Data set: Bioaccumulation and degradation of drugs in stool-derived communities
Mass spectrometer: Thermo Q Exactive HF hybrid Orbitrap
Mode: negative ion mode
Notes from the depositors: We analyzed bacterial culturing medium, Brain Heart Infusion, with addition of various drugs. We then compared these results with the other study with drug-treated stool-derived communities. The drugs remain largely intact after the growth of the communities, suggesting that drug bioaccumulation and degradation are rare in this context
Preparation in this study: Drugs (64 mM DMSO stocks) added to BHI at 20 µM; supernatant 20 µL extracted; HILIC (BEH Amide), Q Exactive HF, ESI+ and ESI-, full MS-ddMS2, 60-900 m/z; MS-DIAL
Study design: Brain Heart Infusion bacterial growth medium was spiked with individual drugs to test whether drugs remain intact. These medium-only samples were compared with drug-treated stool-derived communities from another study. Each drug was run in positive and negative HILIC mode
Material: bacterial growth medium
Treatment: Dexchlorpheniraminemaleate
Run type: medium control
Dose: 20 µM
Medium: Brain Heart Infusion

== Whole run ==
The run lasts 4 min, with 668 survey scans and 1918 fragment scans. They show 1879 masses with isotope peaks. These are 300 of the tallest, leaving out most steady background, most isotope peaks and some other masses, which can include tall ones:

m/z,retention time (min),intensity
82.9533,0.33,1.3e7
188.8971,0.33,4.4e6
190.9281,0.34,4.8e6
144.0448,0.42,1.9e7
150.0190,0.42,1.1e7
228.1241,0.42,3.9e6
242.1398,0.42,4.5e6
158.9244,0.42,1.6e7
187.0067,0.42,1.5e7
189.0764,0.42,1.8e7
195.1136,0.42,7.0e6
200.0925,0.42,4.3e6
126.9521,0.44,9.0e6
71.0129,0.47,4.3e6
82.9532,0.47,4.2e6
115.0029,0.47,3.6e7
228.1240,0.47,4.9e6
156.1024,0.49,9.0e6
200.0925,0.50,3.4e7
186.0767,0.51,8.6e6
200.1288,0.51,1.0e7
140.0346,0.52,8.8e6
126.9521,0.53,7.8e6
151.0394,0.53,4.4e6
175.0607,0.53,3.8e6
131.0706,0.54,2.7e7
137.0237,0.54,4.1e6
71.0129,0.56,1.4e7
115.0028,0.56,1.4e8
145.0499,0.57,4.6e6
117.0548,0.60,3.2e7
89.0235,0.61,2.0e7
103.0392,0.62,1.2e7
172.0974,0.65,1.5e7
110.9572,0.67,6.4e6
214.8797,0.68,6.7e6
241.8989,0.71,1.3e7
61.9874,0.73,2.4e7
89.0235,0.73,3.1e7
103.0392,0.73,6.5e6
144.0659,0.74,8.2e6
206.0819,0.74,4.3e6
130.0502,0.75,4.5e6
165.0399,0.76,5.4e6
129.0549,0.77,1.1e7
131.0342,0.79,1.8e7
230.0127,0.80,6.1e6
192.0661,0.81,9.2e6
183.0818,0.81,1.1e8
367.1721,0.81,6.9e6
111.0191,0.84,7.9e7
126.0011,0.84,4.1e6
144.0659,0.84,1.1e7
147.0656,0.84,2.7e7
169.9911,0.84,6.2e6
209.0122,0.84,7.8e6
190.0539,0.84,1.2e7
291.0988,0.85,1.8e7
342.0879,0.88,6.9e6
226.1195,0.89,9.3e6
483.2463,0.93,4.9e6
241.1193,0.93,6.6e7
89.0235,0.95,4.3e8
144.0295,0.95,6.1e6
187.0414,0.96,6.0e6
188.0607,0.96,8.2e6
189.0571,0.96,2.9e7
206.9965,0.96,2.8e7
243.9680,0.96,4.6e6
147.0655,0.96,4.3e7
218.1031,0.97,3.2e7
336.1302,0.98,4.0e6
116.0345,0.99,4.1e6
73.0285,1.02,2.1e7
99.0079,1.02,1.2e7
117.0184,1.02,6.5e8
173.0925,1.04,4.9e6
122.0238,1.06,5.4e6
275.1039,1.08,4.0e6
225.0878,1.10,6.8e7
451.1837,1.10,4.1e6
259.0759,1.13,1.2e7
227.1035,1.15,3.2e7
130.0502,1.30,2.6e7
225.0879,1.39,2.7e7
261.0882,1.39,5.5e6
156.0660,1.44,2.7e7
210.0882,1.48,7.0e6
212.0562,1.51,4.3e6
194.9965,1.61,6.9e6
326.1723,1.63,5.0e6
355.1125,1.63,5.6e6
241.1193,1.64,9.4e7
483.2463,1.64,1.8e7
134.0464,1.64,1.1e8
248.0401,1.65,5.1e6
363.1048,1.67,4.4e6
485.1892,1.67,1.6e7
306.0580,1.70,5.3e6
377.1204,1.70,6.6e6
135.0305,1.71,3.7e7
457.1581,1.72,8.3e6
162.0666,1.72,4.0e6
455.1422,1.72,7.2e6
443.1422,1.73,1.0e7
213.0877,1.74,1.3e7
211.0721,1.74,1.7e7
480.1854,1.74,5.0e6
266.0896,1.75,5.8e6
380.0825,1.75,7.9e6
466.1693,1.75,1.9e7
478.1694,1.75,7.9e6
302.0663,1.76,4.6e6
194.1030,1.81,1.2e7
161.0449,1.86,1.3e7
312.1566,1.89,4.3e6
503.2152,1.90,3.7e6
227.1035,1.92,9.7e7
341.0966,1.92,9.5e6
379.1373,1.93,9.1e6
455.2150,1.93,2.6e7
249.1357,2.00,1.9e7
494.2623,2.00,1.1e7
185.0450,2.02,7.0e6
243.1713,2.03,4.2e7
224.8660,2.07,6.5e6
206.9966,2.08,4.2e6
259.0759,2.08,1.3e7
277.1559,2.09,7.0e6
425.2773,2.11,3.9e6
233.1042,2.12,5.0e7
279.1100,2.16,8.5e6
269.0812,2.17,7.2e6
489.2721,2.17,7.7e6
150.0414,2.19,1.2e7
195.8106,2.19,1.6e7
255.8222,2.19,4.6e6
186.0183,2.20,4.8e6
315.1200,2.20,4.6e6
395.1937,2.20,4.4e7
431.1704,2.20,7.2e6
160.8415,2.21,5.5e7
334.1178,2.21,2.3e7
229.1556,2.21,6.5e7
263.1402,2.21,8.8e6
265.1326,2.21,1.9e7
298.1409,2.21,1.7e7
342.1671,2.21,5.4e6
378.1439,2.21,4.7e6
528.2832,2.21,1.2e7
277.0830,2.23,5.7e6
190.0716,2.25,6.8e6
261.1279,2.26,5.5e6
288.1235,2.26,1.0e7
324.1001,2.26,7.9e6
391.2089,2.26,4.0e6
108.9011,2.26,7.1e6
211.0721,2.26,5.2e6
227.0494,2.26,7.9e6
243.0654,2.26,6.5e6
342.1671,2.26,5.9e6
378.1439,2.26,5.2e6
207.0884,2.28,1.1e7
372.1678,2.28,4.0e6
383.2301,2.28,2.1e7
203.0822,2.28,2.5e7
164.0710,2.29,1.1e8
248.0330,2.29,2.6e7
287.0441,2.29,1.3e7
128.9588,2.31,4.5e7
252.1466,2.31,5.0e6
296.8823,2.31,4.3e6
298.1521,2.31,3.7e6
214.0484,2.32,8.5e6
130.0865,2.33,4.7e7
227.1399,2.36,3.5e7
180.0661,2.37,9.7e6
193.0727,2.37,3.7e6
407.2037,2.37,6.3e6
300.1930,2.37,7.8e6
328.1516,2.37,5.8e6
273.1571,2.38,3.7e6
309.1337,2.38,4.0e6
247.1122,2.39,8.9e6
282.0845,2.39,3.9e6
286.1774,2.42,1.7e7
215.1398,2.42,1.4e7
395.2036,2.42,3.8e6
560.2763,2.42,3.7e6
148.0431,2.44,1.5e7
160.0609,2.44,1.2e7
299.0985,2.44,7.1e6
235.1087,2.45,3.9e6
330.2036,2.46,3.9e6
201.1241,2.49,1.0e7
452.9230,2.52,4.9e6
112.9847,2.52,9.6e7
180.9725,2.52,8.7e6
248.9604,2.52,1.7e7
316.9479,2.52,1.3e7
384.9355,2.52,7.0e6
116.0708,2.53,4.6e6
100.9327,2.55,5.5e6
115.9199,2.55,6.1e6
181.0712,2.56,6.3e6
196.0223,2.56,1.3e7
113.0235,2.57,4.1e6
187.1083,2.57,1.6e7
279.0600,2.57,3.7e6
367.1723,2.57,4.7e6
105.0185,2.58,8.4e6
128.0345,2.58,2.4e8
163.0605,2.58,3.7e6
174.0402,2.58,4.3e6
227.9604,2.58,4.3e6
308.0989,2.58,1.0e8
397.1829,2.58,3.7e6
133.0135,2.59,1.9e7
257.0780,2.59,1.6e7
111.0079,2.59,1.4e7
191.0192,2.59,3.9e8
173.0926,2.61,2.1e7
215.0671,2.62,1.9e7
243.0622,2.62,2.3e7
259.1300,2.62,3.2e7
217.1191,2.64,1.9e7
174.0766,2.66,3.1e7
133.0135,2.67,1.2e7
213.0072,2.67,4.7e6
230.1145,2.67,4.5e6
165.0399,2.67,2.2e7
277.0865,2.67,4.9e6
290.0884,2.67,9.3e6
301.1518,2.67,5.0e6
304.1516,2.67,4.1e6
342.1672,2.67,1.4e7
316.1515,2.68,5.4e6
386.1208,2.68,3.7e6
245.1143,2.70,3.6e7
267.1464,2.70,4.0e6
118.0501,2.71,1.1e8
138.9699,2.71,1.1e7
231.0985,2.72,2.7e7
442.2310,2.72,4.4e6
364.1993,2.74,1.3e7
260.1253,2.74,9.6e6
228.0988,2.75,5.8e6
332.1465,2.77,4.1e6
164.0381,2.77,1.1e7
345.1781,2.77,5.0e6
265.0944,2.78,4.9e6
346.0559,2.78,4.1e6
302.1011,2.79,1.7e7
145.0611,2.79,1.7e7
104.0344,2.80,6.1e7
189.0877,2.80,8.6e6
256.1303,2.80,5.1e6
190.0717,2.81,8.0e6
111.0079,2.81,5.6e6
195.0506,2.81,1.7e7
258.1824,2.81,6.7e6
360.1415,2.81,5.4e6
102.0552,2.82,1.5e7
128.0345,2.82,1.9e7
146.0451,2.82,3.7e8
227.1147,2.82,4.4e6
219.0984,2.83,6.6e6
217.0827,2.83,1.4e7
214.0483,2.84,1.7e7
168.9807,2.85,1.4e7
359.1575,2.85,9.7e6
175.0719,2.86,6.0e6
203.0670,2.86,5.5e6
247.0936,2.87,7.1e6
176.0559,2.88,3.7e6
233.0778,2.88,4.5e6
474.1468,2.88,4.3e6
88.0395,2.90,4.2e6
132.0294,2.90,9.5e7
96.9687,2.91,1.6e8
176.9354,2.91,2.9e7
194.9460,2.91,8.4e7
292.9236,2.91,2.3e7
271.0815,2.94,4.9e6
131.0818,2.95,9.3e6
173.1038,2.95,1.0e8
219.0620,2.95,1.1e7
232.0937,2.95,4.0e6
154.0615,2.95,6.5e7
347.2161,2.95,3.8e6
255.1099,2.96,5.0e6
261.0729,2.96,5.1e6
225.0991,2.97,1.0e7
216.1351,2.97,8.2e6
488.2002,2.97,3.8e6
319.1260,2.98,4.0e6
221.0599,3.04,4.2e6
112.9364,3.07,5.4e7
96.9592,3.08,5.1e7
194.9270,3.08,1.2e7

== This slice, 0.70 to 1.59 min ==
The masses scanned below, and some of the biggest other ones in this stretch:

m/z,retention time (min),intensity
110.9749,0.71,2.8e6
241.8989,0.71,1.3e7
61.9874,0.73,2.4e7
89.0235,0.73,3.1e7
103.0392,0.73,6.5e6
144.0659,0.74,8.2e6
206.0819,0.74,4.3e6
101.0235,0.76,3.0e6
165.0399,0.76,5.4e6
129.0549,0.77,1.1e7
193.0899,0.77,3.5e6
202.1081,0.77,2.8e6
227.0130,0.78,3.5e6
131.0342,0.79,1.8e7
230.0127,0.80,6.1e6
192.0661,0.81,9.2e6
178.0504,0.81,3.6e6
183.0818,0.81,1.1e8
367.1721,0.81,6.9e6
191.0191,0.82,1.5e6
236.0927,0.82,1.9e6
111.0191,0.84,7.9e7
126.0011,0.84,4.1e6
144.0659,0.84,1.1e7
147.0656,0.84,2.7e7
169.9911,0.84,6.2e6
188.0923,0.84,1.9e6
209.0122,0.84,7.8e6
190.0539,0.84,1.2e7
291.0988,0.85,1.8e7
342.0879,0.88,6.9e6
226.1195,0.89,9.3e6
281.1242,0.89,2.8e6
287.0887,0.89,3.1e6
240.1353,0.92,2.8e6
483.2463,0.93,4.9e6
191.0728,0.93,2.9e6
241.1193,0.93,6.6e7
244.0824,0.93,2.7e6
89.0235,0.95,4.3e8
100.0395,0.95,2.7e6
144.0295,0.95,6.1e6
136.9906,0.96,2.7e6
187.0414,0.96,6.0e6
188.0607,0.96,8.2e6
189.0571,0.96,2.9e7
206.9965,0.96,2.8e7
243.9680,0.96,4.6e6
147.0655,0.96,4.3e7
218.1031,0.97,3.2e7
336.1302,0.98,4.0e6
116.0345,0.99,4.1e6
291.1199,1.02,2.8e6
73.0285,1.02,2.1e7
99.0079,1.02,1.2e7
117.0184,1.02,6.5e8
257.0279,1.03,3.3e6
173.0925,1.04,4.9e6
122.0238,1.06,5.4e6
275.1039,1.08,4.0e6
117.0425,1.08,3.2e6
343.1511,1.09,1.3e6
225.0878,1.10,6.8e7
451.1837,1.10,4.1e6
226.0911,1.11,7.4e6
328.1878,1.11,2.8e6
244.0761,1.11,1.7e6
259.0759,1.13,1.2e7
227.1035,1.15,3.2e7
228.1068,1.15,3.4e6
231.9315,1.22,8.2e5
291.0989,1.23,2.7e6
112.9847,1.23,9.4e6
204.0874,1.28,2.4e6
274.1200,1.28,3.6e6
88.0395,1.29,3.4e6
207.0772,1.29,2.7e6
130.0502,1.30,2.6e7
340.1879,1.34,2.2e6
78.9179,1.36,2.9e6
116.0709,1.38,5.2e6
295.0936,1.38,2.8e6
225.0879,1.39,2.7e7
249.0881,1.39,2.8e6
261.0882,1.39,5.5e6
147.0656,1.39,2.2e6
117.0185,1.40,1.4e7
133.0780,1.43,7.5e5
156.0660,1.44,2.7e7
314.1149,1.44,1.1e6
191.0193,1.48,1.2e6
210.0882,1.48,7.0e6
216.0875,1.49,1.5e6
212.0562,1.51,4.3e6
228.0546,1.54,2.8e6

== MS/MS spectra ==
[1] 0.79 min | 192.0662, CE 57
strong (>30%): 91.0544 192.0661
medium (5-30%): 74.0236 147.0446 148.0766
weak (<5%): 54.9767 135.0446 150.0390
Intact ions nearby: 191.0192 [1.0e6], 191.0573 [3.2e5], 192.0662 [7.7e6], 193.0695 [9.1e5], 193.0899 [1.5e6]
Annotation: Likely N-Formyl-phenylalanine, O=CNC(Cc1ccccc1)C(=O)O (C10H11NO3, [M-H]-). (p = 0.79).
Ranked candidates for C10H11NO3 [M-H]-:
- N-Formyl-phenylalanine, O=CNC(Cc1ccccc1)C(=O)O, p=79%
- none of these, p=21%
Annotated peaks:
- m/z 74.0236 C2H4NO2- glycinate
- m/z 91.0544 C7H7-
- m/z 135.0446 C8H7O2-
- m/z 147.0446 C9H7O2-
- m/z 148.0766 C9H10NO-
- m/z 192.0661 C10H10NO3- (precursor)

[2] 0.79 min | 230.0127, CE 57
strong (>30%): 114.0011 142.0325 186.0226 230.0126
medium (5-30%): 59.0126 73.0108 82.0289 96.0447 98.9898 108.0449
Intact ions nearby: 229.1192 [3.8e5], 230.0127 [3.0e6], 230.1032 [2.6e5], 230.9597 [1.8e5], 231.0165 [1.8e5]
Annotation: [M-H]- of C8H9NO5S; best candidate, uncertain: O=C(O)C1CSC2(C(=O)O)CCC(=O)N12. (p = 0.54). Likely class: Carboxylic acids and derivatives.
Ranked candidates for C8H9NO5S [M-H]-:
- O=C(O)C1CSC2(C(=O)O)CCC(=O)N12, p=54%
- none of these, p=46%
Annotated peaks:
- m/z 59.0126 C2H3O2-
- m/z 73.0108 C3H5S-
- m/z 82.0289 C4H4NO-
- m/z 96.0447 C5H6NO-
- m/z 98.9898 C4H3OS-
- m/z 108.0449 C6H6NO-
- m/z 114.0011 C4H4NOS-
- m/z 142.0325 C6H8NOS-
- m/z 186.0226 C7H8NO3S-
- m/z 230.0126 C8H8NO5S- (precursor)

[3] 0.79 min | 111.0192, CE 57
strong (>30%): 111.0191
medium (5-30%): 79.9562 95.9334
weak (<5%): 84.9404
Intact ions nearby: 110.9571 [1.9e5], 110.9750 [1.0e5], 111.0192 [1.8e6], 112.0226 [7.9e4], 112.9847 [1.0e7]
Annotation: Likely inorganic or metal-containing ion. (p = 0.80)

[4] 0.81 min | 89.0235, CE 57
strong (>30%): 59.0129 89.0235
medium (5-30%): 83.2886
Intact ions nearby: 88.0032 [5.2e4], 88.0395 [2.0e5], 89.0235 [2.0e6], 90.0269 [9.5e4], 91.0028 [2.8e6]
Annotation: C3H5O3-; most likely C3H6O3 as [M-H]-. No structure assigned. A better scan would help confirm this. (p = 0.74).
Ranked candidates for C3H6O3 [M-H]-:
- 3-hydroxypropionic acid, O=C(O)CCO, p=5%
- Methoxyacetic acid, COCC(=O)O, p=3%
- 3-(hydroxymethyl)oxiran-2-ol, OCC1OC1O, p=3%
- none of these, p=89%
Annotated peaks:
- m/z 59.0129 C2H3O2-
- m/z 89.0235 C3H5O3- (precursor)

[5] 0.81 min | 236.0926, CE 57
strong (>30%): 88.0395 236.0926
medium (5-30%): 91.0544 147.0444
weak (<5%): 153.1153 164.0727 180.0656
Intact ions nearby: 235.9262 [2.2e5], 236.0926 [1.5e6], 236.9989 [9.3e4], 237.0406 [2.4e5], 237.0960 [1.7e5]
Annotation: [M-H]- of C12H15NO4; probably N-lactoyl-phenylalanine, CC(O)C(=O)NC(Cc1ccccc1)C(=O)O or a near isomer. (p = 0.73). Likely class: Carboxylic acids and derivatives.
Ranked candidates for C12H15NO4 [M-H]-:
- N-lactoyl-phenylalanine, CC(O)C(=O)NC(Cc1ccccc1)C(=O)O, p=48%
- 1-carboxyethylphenylalanine, CC(NC(Cc1ccccc1)C(=O)O)C(=O)O, p=11%
- 2-[(2-methoxyacetyl)amino]-3-phenylpropanoic acid, COCC(=O)NC(Cc1ccccc1)C(=O)O, p=3%
- none of these, p=38%
Annotated peaks:
- m/z 88.0395 C3H6NO2-
- m/z 91.0544 C7H7-
- m/z 147.0444 C9H7O2-
- m/z 180.0656 C9H10NO3-
- m/z 236.0926 C12H14NO4- (precursor)

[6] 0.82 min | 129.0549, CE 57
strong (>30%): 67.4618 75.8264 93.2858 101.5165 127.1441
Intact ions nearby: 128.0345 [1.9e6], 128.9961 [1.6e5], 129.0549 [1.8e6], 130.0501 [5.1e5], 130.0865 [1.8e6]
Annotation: Best ion formula, uncertain: C6H9O3-. A better scan would help confirm this. Some main peaks are unassigned, so the spectrum may be mixed.

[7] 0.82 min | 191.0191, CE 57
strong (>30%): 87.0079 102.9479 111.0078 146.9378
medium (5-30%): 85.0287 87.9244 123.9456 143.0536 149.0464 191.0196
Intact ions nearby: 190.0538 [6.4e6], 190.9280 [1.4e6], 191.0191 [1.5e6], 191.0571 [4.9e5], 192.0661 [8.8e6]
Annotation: Best structure, with high confidence: Citric acid, O=C(O)CC(O)(CC(=O)O)C(=O)O (C6H8O7, [M-H]-). Some main peaks are unassigned, so the spectrum may be mixed. The spectrum may be mixed.

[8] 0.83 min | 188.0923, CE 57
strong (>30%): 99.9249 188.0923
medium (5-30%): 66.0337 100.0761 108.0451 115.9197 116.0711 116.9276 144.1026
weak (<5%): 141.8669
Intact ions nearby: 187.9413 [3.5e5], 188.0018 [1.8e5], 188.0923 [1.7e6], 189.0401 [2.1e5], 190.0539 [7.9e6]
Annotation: C8H14NO4-; most likely C8H15NO4 as [M-H]-. No structure assigned. (p = 0.97). Likely class: Carboxylic acids and derivatives.
Ranked candidates for C8H15NO4 [M-H]-:
- N-Lactoyl-valine (N-Lac-Val), CC(O)C(=O)NC(C(=O)O)C(C)C, p=31%
- 2-[(2-methoxyacetyl)amino]-3-methylbutanoic acid, COCC(=O)NC(C(=O)O)C(C)C, p=4%
- 1-carboxyethylvaline, CC(NC(C(=O)O)C(C)C)C(=O)O, p=4%
- none of these, p=61%
Annotated peaks:
- m/z 66.0337 C4H4N-
- m/z 100.0761 C5H10NO-
- m/z 108.0451 C6H6NO-
- m/z 116.0711 C5H10NO2-
- m/z 144.1026 C7H14NO2-
- m/z 188.0923 C8H14NO4- (precursor)

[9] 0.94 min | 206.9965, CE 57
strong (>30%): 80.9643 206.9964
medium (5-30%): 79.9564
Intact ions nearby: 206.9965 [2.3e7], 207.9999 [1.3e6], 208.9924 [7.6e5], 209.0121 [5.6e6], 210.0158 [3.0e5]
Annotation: C6H7O6S-; most likely C6H8O6S as [M-H]-. No structure assigned. (p = 0.99).
Ranked candidates for C6H8O6S [M-H]-:
- 2-(2,5-dioxooxolan-3-yl)ethanesulfonic acid, O=C1CC(CCS(=O)(=O)O)C(=O)O1, p=10%
- furaneol sulfate, CC1=C(OS(=O)(=O)O)C(=O)C(C)O1, p=5%
- hydroxy-[5-(hydroxymethyl)furan-2-yl]methanesulfonic acid, O=S(=O)(O)C(O)c1ccc(CO)o1, p=4%
- none of these, p=81%
Annotated peaks:
- m/z 80.9643 HO3S-
- m/z 206.9964 C6H7O6S- (precursor)

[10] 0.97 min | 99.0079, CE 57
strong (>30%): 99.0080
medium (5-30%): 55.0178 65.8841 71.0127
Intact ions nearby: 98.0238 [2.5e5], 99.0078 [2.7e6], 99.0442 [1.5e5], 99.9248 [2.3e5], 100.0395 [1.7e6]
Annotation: C4H3O3-; most likely C4H4O3 as [M-H]-. No structure assigned. (p = 0.85).
Ranked candidates for C4H4O3 [M-H]-:
- Succinic anhydride, O=C1CCC(=O)O1, p=21%
- none of these, p=79%
Annotated peaks:
- m/z 55.0178 C3H3O-
- m/z 71.0127 C3H3O2-
- m/z 99.0080 C4H3O3- (precursor)

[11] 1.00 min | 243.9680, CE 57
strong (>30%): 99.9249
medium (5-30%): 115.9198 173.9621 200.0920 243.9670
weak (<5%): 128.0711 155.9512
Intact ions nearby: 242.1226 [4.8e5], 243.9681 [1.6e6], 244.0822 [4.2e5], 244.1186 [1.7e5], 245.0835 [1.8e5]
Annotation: Likely inorganic or metal-containing ion. (p = 0.80)

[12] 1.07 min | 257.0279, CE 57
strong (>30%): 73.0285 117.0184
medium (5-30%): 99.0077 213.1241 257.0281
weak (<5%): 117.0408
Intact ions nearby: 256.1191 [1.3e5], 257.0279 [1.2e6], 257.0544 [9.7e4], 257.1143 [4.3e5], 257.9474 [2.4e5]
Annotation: Best ion formula, uncertain: C10H9O8-. A better scan would help confirm this. (p = 0.69).
Annotated peaks:
- m/z 73.0285 C3H5O2-
- m/z 99.0077 C4H3O3-
- m/z 117.0184 C4H5O4-
- m/z 257.0281 C10H9O8- (precursor)

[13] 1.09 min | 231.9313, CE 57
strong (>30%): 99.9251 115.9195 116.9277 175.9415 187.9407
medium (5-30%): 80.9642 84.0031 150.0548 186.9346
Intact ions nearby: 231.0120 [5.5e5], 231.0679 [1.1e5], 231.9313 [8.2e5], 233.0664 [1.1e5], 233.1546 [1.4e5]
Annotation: Likely inorganic or metal-containing ion. (p = 0.80)

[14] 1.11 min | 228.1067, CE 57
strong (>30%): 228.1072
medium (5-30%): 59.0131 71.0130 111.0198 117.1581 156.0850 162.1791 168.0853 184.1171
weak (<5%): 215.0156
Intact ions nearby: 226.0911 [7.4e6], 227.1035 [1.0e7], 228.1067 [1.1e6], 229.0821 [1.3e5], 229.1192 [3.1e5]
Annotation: Best ion formula, uncertain: C10H15N2O4-. The selected precursor is its M+1 isotope peak.

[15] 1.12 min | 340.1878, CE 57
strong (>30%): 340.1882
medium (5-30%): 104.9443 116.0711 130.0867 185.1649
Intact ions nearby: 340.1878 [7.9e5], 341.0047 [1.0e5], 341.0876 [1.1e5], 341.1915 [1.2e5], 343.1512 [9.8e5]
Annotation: C16H26N3O5-; most likely C16H27N3O5 as [M-H]-. No structure assigned. A better scan would help confirm this. (p = 0.92).
Annotated peaks:
- m/z 116.0711 C5H10NO2-
- m/z 130.0867 C6H12NO2-
- m/z 185.1649 C10H21N2O-
- m/z 340.1882 C16H26N3O5- (precursor)

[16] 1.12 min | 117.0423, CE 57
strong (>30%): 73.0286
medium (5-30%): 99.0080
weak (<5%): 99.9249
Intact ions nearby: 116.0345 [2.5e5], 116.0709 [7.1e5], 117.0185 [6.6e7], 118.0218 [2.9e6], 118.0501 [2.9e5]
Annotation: Best ion formula, uncertain: C2H5N4O2-. A better scan would help confirm this. (p = 0.75) The spectrum may be mixed.
Ranked candidates for C2H6N4O2 [M-H]-:
- Biurea, NC(=O)NNC(N)=O, p=18%
- none of these, p=82%

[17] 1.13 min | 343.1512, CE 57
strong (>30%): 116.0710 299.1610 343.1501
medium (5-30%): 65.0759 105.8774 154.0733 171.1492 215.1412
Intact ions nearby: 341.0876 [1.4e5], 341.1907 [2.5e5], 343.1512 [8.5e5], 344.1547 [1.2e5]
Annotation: Best ion formula, uncertain: C15H23N2O7-. (p = 0.71).
Annotated peaks:
- m/z 116.0710 C5H10NO2-
- m/z 171.1492 C9H19N2O-
- m/z 299.1610 C14H23N2O5-
- m/z 343.1501 C15H23N2O7- (precursor)

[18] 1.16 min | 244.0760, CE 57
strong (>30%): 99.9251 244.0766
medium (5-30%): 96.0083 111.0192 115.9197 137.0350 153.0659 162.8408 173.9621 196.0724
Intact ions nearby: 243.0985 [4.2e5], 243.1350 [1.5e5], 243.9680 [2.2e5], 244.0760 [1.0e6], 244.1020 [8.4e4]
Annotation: C9H14N3O3S-; most likely C9H15N3O3S as [M-H]-. No structure assigned.

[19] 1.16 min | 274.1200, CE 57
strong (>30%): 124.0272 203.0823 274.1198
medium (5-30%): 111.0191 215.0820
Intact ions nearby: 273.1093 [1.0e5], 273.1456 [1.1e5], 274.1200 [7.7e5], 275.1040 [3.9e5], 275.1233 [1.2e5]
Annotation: [M-H]- of C14H17N3O3; probably Cyclo(S-Phe-S-Gln), NC(=O)CCC1NC(=O)C(Cc2ccccc2)NC1=O or a near isomer. (p = 0.71). Likely class: Carboxylic acids and derivatives.
Annotated peaks:
- m/z 111.0191 C4H3N2O2-
- m/z 203.0823 C11H11N2O2-
- m/z 215.0820 C12H11N2O2-
- m/z 274.1198 C14H16N3O3- (precursor)

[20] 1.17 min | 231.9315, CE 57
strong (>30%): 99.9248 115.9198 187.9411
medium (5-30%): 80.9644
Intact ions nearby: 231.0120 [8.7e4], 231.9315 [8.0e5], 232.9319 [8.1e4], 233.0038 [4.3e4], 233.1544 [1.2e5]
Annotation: Likely inorganic or metal-containing ion. (p = 0.65)

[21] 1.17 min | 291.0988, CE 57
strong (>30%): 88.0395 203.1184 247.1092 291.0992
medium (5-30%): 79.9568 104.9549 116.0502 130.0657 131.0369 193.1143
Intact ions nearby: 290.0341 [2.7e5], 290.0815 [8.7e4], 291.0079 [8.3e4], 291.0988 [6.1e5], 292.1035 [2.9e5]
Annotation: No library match. No confident formula. Losses from the precursor: CO2 to 247.1092.

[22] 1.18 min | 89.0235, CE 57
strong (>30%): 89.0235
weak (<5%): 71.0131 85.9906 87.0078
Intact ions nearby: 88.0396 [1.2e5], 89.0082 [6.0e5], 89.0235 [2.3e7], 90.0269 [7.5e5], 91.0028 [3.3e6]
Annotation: The ion is C3H5O3-. A better scan would help confirm this.

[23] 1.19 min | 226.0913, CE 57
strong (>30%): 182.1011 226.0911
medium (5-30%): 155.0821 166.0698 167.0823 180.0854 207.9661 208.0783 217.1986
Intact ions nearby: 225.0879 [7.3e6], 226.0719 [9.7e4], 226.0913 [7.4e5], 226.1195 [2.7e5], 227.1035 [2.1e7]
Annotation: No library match. No confident formula. Losses from the precursor: H2O to 208.0783, CO2 to 182.1011, CH2O2 to 180.0854, C2H4O2 to 166.0698.

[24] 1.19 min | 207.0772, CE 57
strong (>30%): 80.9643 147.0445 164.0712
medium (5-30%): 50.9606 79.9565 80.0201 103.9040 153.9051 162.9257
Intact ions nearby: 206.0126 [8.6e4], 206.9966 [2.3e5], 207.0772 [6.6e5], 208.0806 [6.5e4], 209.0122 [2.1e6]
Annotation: Likely N-carbamoylphenylalanine, NC(=O)NC(Cc1ccccc1)C(=O)O (C10H12N2O3, [M-H]-). (p = 0.74).
Ranked candidates for C10H12N2O3 [M-H]-:
- N-carbamoylphenylalanine, NC(=O)NC(Cc1ccccc1)C(=O)O, p=74%
- none of these, p=26%
Annotated peaks:
- m/z 147.0445 C9H7O2-
- m/z 164.0712 C9H10NO2-

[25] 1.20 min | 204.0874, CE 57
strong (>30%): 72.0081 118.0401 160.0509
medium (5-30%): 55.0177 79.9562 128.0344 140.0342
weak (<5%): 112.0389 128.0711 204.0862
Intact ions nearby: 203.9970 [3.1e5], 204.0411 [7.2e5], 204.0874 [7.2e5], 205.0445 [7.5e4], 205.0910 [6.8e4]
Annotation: The ion is C8H14NO5-. Some main peaks are unassigned, so the spectrum may be mixed. The spectrum may be mixed.

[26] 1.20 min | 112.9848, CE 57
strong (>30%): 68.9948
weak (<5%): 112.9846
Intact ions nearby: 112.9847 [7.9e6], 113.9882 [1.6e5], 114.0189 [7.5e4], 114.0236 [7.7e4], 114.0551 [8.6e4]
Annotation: Likely Trifluoroacetic acid, O=C(O)C(F)(F)F (C2HF3O2, [M-H]-). (p = 0.78). Likely class: Carboxylic acids and derivatives. A better scan would help confirm this.
Ranked candidates for C2HF3O2 [M-H]-:
- Trifluoroacetic acid, O=C(O)C(F)(F)F, p=78%
- none of these, p=22%
Annotated peaks:
- m/z 68.9948 CF3-
- m/z 112.9846 C2F3O2- (precursor)

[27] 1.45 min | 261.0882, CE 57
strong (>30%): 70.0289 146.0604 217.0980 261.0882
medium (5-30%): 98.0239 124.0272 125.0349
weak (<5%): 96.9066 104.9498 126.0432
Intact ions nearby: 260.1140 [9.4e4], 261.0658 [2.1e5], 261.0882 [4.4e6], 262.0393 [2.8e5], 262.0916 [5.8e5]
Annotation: [M-H]- of C13H14N2O4; a weak lead is O=C(O)CC1NC(=O)C(Cc2ccccc2)NC1=O or something close to it. (p = 0.67). Likely class: Carboxylic acids and derivatives.
Annotated peaks:
- m/z 70.0289 C3H4NO-
- m/z 98.0239 C4H4NO2-
- m/z 125.0349 C5H5N2O2-
- m/z 146.0604 C9H8NO-
- m/z 217.0980 C12H13N2O2-
- m/z 261.0882 C13H13N2O4- (precursor)

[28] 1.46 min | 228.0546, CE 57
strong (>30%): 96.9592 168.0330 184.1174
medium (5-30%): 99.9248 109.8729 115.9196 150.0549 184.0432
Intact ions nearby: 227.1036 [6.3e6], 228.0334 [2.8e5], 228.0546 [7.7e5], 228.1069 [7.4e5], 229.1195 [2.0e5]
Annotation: C6H14NO6S-; most likely C4H11NO4S as [M+CH3COO]-. No structure assigned. (p = 0.71) Likely class: Organic sulfuric acids and derivatives. The spectrum may be mixed.
Ranked candidates for C4H11NO4S [M+CH3COO]-:
- [2-(dimethylamino)ethoxy]sulfonic acid, CN(C)CCOS(=O)(=O)O, p=9%
- (2-amino-2-methylpropyl) hydrogen sulfate, CC(C)(N)COS(=O)(=O)O, p=4%
- 2-(ethylamino)ethyl hydrogen sulfate, CCNCCOS(=O)(=O)O, p=3%
- none of these, p=84%
Annotated peaks:
- m/z 96.9592 HO4S-
- m/z 168.0330 C4H10NO4S-

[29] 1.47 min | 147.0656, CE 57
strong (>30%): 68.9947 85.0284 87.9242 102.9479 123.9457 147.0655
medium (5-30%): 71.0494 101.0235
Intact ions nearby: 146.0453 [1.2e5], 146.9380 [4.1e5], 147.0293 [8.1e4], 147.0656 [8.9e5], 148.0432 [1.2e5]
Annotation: Best ion formula, uncertain: C6H11O4-.

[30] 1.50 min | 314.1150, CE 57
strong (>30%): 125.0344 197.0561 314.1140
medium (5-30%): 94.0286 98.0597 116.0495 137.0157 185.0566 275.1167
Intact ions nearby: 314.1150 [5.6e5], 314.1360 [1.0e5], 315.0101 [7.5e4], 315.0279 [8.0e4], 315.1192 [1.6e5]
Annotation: Best ion formula, uncertain: C16H16N3O4-. A better scan would help confirm this. (p = 0.69).
Ranked candidates for C16H17N3O4 [M-H]-:
- Maremycin D2, C=C1NC(=O)C(C(C)C2(O)C(=O)N(C)c3ccccc32)NC1=O, p=17%
- PyroGlu-Trp, O=C1CCC(C(=O)NC(Cc2c[nH]c3ccccc23)C(=O)O)N1, p=4%
- none of these, p=79%
Annotated peaks:
- m/z 94.0286 C5H4NO-
- m/z 98.0597 C5H8NO-
- m/z 116.0495 C8H6N-
- m/z 125.0344 C5H5N2O2-
- m/z 185.0566 C7H9N2O4-
- m/z 197.0561 C8H9N2O4-
- m/z 314.1140 C16H16N3O4- (precursor)

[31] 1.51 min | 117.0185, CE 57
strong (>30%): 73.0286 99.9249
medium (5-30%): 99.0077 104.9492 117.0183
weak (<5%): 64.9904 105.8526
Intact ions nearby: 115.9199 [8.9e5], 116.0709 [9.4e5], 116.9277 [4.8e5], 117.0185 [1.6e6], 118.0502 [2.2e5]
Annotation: Likely Succinic acid, O=C(O)CCC(=O)O (C4H6O4, [M-H]-). (p = 0.75).
Ranked candidates for C4H6O4 [M-H]-:
- Succinic acid, O=C(O)CCC(=O)O, p=75%
- none of these, p=25%
Annotated peaks:
- m/z 73.0286 C3H5O2-
- m/z 99.0077 C4H3O3-
- m/z 117.0183 C4H5O4- (precursor)

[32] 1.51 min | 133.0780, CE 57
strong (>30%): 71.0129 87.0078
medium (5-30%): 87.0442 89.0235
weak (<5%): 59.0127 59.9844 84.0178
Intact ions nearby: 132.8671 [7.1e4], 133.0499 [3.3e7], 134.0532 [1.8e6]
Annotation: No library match. No confident formula. The spectrum may be mixed.

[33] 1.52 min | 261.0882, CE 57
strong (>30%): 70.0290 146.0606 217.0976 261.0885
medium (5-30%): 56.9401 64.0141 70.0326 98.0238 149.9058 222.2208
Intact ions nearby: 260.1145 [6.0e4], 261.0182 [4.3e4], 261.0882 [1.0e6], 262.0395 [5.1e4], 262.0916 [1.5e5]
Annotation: [M-H]- of C13H14N2O4; a weak lead is O=C(O)CC1NC(=O)C(Cc2ccccc2)NC1=O or something close to it. (p = 0.63).
Annotated peaks:
- m/z 70.0290 C3H4NO-
- m/z 98.0238 C4H4NO2-
- m/z 146.0606 C9H8NO-
- m/z 217.0976 C12H13N2O2-
- m/z 261.0885 C13H13N2O4- (precursor)

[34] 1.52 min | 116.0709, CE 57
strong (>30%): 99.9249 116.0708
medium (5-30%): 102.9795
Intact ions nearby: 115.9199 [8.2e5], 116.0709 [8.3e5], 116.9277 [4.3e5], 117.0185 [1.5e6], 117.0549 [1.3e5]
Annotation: The ion is C5H10NO2-. A better scan would help confirm this. The spectrum may be mixed.

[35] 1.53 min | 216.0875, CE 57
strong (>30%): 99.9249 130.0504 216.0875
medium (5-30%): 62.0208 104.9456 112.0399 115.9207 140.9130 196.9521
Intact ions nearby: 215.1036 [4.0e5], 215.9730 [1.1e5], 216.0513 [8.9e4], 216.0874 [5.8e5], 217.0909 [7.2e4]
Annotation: The ion is C9H14NO5-. A better scan would help confirm this.

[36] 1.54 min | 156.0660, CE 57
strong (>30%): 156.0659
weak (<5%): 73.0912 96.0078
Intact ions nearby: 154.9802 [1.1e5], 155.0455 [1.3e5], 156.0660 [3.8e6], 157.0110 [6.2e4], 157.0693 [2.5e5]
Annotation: C7H10NO3-; most likely C7H11NO3 as [M-H]-. No structure assigned. (p = 0.81).
Annotated peaks:
- m/z 96.0078 C4H2NO2-
- m/z 156.0659 C7H10NO3- (precursor)

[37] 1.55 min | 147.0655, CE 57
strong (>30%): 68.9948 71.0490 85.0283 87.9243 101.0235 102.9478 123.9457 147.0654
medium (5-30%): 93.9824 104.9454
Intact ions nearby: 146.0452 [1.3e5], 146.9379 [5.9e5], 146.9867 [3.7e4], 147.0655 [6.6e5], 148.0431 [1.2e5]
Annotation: Best ion formula, uncertain: C6H11O4-. Some main peaks are unassigned, so the spectrum may be mixed. The spectrum may be mixed.

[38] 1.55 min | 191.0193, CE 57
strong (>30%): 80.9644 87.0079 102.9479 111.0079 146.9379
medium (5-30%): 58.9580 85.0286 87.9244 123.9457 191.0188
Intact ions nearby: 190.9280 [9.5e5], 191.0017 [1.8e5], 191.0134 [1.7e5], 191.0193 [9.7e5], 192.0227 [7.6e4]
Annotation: Likely Citric acid, O=C(O)CC(O)(CC(=O)O)C(=O)O (C6H8O7, [M-H]-). Some main peaks are unassigned, so the spectrum may be mixed. The spectrum may be mixed.

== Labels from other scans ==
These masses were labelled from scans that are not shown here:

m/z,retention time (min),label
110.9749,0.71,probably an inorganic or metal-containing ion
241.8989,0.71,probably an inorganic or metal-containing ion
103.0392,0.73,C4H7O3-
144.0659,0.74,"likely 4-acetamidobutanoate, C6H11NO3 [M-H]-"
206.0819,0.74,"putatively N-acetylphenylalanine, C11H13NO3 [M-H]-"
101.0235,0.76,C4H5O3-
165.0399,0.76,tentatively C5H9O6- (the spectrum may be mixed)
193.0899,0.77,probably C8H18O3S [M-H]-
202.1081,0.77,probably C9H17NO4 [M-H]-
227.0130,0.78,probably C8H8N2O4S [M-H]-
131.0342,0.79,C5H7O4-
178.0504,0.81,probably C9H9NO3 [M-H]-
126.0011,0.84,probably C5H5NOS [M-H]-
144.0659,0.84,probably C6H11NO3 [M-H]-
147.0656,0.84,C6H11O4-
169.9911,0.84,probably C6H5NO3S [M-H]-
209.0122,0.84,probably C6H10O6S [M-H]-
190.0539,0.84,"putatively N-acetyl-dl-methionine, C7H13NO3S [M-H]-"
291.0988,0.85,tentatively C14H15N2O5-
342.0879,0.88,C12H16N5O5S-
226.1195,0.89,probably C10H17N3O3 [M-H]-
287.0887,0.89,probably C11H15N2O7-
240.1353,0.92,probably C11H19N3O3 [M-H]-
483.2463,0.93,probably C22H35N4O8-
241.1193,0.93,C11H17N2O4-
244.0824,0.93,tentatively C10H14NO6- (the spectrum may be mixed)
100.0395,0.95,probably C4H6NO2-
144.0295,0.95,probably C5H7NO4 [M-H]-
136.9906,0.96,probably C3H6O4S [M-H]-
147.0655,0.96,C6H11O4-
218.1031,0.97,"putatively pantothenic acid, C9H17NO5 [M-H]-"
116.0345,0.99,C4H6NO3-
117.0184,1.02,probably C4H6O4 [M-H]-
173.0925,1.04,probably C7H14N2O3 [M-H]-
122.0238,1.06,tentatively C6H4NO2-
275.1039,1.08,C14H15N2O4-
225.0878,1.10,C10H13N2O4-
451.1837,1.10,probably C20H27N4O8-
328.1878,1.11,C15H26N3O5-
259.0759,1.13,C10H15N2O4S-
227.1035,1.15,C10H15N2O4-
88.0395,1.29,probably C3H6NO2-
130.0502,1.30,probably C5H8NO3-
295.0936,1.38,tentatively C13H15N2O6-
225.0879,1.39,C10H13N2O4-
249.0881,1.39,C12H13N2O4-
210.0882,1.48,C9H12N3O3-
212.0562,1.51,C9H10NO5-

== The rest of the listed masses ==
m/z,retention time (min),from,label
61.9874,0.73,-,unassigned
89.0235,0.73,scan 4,probably C3H6O3 [M-H]-
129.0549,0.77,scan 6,tentatively C6H9O3- (the spectrum may be mixed)
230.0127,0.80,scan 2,"tentatively O=C(O)C1CSC2(C(=O)O)CCC(=O)N12, C8H9NO5S [M-H]-"
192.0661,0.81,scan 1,"likely N-Formyl-phenylalanine, C10H11NO3 [M-H]-"
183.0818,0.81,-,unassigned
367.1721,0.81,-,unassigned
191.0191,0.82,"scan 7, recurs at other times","likely Citric acid, C6H8O7 [M-H]- (the spectrum may be mixed) (perhaps background, or a peak's tail)"
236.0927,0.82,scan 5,"likely N-lactoyl-phenylalanine or an isomer, C12H15NO4 [M-H]-"
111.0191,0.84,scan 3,probably an inorganic or metal-containing ion
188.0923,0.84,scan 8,probably C8H15NO4 [M-H]-
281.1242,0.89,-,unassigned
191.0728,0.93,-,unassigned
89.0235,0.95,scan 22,probably C3H5O3-
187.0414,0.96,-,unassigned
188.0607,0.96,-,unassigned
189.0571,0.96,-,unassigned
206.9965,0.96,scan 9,probably C6H8O6S [M-H]-
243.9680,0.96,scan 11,probably an inorganic or metal-containing ion
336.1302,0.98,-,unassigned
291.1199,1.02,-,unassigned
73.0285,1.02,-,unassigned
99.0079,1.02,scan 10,probably C4H4O3 [M-H]-
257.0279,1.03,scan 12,tentatively C10H9O8-
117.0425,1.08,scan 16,tentatively C2H5N4O2- (the spectrum may be mixed)
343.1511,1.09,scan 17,tentatively C15H23N2O7-
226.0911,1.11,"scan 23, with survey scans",probably an isotope peak of 225.0878
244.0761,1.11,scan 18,probably C9H15N3O3S [M-H]-
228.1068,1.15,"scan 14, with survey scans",probably an isotope peak of 227.1035
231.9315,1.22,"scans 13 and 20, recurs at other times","probably an inorganic or metal-containing ion (perhaps background, or a peak's tail)"
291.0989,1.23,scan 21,unassigned
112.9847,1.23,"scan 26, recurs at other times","likely Trifluoroacetic acid, C2HF3O2 [M-H]-, usually a lab contaminant (perhaps background, or a peak's tail)"
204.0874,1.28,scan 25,probably C8H14NO5- (the spectrum may be mixed)
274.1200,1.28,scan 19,"likely Cyclo(S-Phe-S-Gln) or an isomer, C14H17N3O3 [M-H]-"
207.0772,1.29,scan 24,"likely N-carbamoylphenylalanine, C10H12N2O3 [M-H]-"
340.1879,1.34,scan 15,probably C16H27N3O5 [M-H]-
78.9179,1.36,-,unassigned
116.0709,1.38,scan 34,probably C5H10NO2- (the spectrum may be mixed)
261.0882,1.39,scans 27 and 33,"tentatively O=C(O)CC1NC(=O)C(Cc2ccccc2)NC1=O or an isomer, C13H14N2O4 [M-H]-"
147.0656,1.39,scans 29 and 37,tentatively C6H11O4-
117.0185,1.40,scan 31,"likely Succinic acid, C4H6O4 [M-H]-"
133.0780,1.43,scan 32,unassigned
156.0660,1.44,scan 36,probably C7H11NO3 [M-H]-
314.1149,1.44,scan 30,tentatively C16H16N3O4-
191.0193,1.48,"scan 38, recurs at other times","likely Citric acid, C6H8O7 [M-H]- (the spectrum may be mixed) (perhaps background, or a peak's tail)"
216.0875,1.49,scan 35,probably C9H14NO5-
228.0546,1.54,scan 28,probably C4H11NO4S [M+CH3COO]- (the spectrum may be mixed)